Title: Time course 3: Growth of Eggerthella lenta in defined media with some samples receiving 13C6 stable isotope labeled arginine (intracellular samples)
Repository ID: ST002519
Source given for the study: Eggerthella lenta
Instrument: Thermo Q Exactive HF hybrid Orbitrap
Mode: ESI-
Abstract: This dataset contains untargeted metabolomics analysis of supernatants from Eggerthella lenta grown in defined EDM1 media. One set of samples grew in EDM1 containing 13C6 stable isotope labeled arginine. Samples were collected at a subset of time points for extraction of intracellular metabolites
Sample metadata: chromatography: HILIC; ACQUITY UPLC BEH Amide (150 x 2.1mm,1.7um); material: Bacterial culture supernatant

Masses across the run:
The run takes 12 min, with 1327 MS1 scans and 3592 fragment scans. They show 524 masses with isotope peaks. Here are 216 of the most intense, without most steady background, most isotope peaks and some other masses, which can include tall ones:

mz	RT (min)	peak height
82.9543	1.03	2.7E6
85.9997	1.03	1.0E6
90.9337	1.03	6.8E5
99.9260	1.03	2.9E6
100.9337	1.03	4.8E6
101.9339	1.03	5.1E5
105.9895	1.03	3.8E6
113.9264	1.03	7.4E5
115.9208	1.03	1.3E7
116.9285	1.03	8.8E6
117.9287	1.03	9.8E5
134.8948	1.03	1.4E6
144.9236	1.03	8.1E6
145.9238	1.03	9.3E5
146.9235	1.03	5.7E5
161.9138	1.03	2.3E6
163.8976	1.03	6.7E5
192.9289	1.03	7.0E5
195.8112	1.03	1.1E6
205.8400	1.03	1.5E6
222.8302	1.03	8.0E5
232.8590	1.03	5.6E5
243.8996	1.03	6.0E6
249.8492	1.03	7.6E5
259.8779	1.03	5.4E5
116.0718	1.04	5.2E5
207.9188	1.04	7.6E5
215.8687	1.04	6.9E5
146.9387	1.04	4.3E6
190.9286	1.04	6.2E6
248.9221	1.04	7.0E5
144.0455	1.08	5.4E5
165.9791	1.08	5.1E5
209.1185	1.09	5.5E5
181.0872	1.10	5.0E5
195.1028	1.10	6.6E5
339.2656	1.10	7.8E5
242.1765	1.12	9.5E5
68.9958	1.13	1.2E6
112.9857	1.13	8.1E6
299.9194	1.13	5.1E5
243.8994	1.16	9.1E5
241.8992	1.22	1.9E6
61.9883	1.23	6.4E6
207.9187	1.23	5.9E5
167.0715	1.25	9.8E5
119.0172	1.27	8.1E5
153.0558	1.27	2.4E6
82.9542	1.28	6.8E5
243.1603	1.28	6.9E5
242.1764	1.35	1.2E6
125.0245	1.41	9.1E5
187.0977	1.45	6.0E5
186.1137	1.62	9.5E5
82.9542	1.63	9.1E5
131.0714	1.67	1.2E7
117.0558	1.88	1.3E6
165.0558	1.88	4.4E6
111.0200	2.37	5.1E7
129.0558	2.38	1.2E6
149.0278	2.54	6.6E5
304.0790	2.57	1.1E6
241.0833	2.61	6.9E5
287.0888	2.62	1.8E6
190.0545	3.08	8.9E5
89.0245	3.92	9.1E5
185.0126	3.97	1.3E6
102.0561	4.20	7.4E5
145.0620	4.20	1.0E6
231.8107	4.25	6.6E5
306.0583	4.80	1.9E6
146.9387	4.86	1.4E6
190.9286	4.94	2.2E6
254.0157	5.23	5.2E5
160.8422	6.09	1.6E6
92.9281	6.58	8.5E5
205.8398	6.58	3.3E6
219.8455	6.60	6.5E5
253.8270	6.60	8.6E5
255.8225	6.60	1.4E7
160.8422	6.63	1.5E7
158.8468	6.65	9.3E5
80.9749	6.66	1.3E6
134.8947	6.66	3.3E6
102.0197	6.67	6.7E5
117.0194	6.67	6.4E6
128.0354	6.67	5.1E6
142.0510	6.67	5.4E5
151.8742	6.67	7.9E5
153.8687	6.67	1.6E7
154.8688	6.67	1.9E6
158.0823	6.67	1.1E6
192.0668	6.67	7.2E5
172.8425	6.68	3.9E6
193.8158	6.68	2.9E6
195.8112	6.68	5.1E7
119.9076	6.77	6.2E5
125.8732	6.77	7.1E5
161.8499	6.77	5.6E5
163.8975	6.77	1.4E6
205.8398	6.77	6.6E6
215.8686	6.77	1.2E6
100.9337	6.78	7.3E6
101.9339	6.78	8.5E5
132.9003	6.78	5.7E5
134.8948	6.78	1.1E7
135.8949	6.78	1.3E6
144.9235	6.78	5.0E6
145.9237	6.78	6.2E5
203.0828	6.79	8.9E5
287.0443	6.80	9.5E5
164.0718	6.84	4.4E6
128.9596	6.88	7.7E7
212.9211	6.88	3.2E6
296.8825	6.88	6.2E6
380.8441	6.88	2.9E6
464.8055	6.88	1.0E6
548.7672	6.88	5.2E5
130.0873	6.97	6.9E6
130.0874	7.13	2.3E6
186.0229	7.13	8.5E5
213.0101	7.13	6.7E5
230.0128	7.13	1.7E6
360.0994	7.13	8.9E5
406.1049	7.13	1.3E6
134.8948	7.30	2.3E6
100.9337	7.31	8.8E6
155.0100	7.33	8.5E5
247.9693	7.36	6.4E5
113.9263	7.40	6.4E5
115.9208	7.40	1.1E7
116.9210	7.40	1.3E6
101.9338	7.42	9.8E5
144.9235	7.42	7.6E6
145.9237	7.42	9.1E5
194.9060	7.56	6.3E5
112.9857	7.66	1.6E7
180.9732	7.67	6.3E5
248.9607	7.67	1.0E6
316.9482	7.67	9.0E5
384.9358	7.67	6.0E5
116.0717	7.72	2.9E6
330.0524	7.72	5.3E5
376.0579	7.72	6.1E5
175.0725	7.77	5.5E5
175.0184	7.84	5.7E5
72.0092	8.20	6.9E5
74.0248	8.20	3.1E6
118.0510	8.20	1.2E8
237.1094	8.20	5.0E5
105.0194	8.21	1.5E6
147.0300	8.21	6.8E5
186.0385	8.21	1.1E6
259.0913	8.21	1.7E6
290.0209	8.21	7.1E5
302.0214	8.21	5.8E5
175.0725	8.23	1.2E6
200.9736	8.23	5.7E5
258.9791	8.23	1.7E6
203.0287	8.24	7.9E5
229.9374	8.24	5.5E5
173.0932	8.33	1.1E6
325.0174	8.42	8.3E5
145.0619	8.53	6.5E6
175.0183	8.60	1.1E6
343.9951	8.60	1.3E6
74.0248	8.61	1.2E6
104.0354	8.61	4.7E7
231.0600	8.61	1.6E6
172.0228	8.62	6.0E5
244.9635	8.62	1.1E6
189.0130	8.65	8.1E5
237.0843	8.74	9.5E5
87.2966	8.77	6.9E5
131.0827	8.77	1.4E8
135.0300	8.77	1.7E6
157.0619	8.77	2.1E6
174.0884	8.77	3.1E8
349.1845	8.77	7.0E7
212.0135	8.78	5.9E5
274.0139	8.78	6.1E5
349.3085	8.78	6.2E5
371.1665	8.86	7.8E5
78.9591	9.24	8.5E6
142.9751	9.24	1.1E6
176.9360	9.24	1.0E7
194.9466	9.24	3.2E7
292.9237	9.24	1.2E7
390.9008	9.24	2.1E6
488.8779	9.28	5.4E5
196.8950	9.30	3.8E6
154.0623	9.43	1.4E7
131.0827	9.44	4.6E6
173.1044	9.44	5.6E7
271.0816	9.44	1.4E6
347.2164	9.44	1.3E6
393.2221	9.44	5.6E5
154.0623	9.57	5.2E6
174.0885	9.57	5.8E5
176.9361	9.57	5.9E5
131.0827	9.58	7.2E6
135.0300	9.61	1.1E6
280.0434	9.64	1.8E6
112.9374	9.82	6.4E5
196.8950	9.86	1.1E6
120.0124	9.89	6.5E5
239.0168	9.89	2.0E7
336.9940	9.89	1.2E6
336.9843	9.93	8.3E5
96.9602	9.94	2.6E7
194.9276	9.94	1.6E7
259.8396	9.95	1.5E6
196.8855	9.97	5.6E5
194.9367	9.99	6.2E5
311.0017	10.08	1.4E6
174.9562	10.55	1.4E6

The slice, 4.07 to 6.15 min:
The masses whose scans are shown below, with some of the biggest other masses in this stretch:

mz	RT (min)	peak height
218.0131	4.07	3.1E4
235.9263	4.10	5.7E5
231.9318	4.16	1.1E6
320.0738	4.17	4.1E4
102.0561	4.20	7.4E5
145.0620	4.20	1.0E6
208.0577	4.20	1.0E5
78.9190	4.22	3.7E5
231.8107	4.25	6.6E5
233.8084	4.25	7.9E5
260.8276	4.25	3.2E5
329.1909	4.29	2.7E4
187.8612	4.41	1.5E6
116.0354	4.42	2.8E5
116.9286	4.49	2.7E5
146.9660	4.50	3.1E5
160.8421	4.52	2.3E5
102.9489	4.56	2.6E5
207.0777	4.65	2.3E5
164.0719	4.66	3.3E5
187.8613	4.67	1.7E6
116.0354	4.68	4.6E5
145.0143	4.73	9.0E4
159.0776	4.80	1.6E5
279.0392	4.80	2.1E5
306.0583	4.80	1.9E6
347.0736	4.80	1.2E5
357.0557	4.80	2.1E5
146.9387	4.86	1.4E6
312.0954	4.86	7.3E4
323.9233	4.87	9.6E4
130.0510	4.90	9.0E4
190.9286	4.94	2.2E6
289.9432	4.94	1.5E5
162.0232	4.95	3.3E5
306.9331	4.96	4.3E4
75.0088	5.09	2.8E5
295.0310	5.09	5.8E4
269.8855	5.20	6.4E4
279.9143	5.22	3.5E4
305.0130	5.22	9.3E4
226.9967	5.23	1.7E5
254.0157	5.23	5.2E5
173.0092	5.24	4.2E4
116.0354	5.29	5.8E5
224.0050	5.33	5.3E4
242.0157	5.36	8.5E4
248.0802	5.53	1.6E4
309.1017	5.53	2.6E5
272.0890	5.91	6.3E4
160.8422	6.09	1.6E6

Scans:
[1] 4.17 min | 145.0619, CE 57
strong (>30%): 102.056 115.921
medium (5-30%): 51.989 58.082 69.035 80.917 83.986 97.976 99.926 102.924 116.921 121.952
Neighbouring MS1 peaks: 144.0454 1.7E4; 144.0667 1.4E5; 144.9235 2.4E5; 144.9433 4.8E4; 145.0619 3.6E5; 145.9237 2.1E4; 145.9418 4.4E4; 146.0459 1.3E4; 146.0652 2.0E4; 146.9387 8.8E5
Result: Likely formula C5H10N2O3 ([M-H]-, ion C5H9N2O3-). Much of the strong signal is not assigned to this ion.

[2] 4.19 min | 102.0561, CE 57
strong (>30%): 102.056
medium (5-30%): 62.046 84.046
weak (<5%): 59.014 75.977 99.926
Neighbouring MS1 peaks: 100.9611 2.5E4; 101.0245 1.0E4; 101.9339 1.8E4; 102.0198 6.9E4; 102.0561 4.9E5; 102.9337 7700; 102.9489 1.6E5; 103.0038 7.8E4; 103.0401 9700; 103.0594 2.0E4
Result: Likely formula C4H9NO2 ([M-H]-, ion C4H8NO2-).
Candidates for C4H9NO2 [M-H]-, with the chance of each: 0.30 Dimethylglycine, CN(C)CC(=O)O | 0.70 other
Annotated peaks: m/z 102.056 C4H8NO2- precursor | m/z 84.046 C4H6NO- (loss of H2O) | m/z 59.014 C2H3O2- (loss of C2H5N)

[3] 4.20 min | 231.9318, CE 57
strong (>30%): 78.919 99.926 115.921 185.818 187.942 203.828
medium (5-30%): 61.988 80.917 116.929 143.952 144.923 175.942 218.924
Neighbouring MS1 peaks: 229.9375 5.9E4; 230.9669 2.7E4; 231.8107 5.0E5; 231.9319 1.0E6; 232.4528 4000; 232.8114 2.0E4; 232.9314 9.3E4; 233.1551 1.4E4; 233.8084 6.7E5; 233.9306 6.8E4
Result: Likely inorganic or metal-containing ion.

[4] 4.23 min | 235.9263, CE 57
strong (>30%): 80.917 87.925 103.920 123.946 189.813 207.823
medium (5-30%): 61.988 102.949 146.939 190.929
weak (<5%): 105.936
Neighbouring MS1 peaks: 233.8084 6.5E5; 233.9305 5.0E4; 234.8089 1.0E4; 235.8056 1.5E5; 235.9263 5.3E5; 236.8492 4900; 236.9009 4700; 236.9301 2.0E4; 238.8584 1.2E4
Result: Likely inorganic or metal-containing ion.

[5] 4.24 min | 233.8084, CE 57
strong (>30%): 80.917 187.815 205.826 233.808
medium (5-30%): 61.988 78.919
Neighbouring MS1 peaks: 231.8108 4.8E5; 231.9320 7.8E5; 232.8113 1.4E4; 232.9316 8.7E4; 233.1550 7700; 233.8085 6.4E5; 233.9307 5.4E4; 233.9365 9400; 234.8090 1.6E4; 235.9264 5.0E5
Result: Likely inorganic or metal-containing ion.

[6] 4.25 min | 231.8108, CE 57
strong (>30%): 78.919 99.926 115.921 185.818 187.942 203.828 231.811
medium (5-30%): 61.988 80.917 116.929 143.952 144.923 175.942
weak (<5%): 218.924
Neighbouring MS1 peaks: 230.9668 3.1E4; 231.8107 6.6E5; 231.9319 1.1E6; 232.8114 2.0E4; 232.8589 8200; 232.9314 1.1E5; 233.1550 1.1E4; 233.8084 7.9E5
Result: Likely inorganic or metal-containing ion. The spectrum may be mixed.

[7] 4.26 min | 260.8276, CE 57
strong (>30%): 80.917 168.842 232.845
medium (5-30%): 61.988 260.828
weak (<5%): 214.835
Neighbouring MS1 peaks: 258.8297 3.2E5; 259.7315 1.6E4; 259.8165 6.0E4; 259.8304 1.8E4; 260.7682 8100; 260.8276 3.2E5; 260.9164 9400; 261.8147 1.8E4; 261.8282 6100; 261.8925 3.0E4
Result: Likely inorganic or metal-containing ion.

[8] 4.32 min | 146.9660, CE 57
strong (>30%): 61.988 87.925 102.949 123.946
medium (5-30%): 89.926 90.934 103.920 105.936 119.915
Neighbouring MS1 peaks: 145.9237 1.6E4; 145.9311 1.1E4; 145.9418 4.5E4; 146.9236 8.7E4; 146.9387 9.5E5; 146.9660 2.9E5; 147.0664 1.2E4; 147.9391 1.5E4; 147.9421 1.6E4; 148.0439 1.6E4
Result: Likely inorganic or metal-containing ion. The spectrum may be mixed.

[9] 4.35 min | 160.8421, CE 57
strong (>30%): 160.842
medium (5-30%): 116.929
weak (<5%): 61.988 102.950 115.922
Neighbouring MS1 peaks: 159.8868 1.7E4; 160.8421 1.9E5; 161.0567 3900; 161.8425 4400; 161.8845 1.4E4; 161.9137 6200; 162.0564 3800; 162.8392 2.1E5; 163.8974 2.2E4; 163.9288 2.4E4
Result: Likely inorganic or metal-containing ion. A better scan would help confirm this.

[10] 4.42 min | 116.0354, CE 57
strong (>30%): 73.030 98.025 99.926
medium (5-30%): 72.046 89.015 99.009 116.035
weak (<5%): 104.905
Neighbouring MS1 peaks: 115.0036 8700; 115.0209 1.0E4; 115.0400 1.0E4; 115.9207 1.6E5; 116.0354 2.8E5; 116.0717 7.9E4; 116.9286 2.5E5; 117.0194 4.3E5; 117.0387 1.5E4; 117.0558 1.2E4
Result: Composition C4H6NO3-; not identified further.
Annotated peaks: m/z 116.035 C4H6NO3- precursor | m/z 99.009 C4H3O3- (loss of NH3) | m/z 98.025 C4H4NO2- (loss of H2O) | m/z 73.030 C3H5O2- (loss of HNCO) | m/z 72.046 C3H6NO- (loss of CO2)

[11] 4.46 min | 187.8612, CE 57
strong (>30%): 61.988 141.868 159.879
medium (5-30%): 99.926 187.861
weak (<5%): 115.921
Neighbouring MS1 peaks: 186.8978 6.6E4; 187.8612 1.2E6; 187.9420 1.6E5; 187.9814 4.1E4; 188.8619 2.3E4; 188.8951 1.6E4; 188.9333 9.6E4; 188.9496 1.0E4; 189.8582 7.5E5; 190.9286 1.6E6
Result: Likely inorganic or metal-containing ion.

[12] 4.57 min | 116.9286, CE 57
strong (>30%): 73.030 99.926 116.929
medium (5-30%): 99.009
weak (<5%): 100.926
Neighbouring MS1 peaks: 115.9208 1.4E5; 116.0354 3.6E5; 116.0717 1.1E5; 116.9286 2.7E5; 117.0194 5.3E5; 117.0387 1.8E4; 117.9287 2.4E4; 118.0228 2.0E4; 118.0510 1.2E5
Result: Formula: undetermined. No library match. The spectrum may be mixed.

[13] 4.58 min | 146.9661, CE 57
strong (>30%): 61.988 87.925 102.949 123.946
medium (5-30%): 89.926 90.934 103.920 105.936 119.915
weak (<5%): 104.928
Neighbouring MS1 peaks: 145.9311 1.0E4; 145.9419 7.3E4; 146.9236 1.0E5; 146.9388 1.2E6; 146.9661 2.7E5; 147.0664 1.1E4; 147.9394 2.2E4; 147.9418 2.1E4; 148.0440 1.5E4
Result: Likely inorganic or metal-containing ion. The spectrum may be mixed.

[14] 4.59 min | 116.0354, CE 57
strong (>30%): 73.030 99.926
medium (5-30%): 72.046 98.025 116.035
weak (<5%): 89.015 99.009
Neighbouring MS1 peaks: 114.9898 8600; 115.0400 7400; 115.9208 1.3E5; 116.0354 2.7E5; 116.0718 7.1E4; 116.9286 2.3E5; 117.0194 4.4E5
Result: Composition C4H6NO3-; not identified further.
Annotated peaks: m/z 116.035 C4H6NO3- precursor | m/z 99.009 C4H3O3- (loss of NH3) | m/z 98.025 C4H4NO2- (loss of H2O) | m/z 73.030 C3H5O2- (loss of HNCO) | m/z 72.046 C3H6NO- (loss of CO2)

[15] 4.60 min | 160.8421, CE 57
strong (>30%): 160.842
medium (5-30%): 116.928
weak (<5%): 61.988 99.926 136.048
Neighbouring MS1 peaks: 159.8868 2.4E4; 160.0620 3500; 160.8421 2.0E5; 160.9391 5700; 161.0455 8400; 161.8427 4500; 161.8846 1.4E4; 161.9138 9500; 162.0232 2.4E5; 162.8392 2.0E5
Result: Likely inorganic or metal-containing ion. A better scan would help confirm this.

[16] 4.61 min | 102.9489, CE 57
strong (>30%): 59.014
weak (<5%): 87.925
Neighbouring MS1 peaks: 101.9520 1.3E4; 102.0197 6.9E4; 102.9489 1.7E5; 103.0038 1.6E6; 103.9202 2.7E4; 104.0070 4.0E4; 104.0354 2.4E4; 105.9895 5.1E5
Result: Likely inorganic or metal-containing ion. A better scan would help confirm this. The spectrum may be mixed.

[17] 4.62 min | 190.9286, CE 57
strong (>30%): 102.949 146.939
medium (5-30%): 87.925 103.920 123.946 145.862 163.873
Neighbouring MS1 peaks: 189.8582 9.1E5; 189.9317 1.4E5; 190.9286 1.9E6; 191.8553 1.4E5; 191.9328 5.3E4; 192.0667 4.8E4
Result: Likely inorganic or metal-containing ion.

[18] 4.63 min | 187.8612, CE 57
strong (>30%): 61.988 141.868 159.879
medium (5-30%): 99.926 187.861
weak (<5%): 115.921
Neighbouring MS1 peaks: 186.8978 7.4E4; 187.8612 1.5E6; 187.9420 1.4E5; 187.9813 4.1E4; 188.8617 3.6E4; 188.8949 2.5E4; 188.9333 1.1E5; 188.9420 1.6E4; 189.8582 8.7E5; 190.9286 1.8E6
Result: Likely inorganic or metal-containing ion.

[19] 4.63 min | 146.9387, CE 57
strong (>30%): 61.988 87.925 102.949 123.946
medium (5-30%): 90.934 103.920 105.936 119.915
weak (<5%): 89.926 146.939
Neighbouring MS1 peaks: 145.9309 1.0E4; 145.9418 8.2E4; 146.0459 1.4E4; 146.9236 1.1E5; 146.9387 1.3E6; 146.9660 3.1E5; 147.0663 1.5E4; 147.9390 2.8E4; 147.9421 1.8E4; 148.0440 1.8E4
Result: Likely inorganic or metal-containing ion.

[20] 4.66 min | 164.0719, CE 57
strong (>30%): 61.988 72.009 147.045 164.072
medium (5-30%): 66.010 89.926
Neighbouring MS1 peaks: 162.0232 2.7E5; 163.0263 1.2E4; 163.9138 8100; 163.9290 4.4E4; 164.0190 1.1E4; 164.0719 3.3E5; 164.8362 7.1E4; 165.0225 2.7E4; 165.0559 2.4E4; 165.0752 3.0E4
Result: Composition C9H10NO2-; not identified further. Class: Carboxylic acids and derivatives.
Annotated peaks: m/z 164.072 C9H10NO2- precursor | m/z 147.045 C9H7O2- (loss of NH3) | m/z 72.009 C2H2NO2- (loss of C7H8)

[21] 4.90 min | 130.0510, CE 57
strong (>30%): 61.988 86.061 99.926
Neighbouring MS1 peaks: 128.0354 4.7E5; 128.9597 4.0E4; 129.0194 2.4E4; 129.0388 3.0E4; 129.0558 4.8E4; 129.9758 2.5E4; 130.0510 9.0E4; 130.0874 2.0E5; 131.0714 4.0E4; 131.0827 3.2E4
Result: Composition C5H8NO3-; not identified further.
Annotated peaks: m/z 86.061 C4H8NO- (loss of CO2)

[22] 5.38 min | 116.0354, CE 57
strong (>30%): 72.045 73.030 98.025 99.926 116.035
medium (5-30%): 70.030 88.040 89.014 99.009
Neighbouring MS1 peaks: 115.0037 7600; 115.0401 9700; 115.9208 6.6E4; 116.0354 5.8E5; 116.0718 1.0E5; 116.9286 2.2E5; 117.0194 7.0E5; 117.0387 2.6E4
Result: Composition C4H6NO3-; not identified further.
Annotated peaks: m/z 116.035 C4H6NO3- precursor | m/z 99.009 C4H3O3- (loss of NH3) | m/z 98.025 C4H4NO2- (loss of H2O) | m/z 88.040 C3H6NO2- (loss of CO) | m/z 73.030 C3H5O2- (loss of HNCO) | m/z 72.045 C3H6NO- (loss of CO2) | m/z 70.030 C3H4NO- (loss of CH2O2)

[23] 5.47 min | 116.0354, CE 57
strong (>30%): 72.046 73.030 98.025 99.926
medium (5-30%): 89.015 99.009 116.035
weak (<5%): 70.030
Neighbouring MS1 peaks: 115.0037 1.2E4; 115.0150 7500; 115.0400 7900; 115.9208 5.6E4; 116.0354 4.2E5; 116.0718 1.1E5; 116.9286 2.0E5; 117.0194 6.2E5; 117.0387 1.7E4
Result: Composition C4H6NO3-; not identified further.
Annotated peaks: m/z 116.035 C4H6NO3- precursor | m/z 99.009 C4H3O3- (loss of NH3) | m/z 98.025 C4H4NO2- (loss of H2O) | m/z 73.030 C3H5O2- (loss of HNCO) | m/z 72.046 C3H6NO- (loss of CO2) | m/z 70.030 C3H4NO- (loss of CH2O2)

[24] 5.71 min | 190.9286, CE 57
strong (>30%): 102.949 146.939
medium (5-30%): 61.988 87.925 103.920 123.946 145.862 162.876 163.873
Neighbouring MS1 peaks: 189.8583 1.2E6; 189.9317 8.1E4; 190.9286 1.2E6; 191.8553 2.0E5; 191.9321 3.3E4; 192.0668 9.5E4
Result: Likely inorganic or metal-containing ion.

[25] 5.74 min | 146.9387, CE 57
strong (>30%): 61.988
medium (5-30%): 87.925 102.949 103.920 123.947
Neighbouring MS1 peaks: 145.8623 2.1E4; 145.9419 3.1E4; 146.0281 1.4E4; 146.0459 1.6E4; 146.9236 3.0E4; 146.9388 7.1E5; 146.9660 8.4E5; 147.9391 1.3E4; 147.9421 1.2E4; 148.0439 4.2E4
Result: Likely inorganic or metal-containing ion. The spectrum may be mixed.

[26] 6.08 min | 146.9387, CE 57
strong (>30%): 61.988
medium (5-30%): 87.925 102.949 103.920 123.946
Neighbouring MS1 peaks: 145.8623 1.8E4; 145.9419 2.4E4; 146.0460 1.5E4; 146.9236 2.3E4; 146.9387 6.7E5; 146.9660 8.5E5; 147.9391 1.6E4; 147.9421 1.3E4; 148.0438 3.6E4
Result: Likely inorganic or metal-containing ion. The spectrum may be mixed.

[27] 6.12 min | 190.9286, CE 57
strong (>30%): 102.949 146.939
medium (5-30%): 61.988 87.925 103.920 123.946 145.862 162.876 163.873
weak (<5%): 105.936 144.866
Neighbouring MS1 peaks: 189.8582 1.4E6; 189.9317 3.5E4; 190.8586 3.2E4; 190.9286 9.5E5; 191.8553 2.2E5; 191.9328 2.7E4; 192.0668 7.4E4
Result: Likely inorganic or metal-containing ion.

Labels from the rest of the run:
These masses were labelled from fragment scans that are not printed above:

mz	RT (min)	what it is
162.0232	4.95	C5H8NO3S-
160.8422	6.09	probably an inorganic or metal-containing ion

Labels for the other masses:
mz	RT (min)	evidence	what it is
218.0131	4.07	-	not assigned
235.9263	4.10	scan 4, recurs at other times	probably an inorganic or metal-containing ion (perhaps background, or a peak's tail)
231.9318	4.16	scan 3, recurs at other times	probably an inorganic or metal-containing ion (perhaps background, or a peak's tail)
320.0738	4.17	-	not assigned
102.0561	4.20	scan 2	probably C4H9NO2 [M-H]-
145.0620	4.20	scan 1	probably C5H10N2O3 [M-H]- (the spectrum may be mixed)
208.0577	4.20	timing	probably [M+NO3]- of the molecule that gives 145.0620 (C5H10N2O3)
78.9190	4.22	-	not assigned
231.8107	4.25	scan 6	probably an inorganic or metal-containing ion
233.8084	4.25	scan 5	probably an inorganic or metal-containing ion
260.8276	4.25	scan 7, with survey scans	probably an isotope peak of 258.8297
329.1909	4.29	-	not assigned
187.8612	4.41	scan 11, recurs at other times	probably an inorganic or metal-containing ion (perhaps background, or a peak's tail)
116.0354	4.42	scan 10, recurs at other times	C4H6NO3- (perhaps background, or a peak's tail)
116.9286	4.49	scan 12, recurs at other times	not assigned (perhaps background, or a peak's tail)
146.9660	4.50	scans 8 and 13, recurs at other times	probably an inorganic or metal-containing ion (perhaps background, or a peak's tail)
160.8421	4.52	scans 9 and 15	probably an inorganic or metal-containing ion
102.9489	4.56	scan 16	probably an inorganic or metal-containing ion
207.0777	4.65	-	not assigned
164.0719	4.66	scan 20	C9H10NO2-
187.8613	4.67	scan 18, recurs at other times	probably an inorganic or metal-containing ion (perhaps background, or a peak's tail)
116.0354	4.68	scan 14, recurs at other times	C4H6NO3- (perhaps background, or a peak's tail)
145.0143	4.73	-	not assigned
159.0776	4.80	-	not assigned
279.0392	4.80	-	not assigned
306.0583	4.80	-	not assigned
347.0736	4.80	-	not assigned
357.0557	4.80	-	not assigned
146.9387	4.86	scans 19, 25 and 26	probably an inorganic or metal-containing ion
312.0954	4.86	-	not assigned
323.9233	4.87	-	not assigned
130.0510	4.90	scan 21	C5H8NO3-
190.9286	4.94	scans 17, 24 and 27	probably an inorganic or metal-containing ion
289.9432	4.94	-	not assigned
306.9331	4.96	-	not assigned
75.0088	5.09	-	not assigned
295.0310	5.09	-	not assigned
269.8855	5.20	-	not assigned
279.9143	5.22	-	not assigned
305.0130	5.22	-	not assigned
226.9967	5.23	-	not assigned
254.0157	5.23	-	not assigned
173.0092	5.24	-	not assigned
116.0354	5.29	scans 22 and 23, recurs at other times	C4H6NO3- (perhaps background, or a peak's tail)
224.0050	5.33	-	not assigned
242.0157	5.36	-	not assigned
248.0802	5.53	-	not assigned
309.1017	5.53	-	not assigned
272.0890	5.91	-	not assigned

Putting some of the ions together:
- At 4.20 min, 2 masses probably come from one molecule, C5H10N2O3: 145.0620 [M-H]- and 208.0577 [M+NO3]-.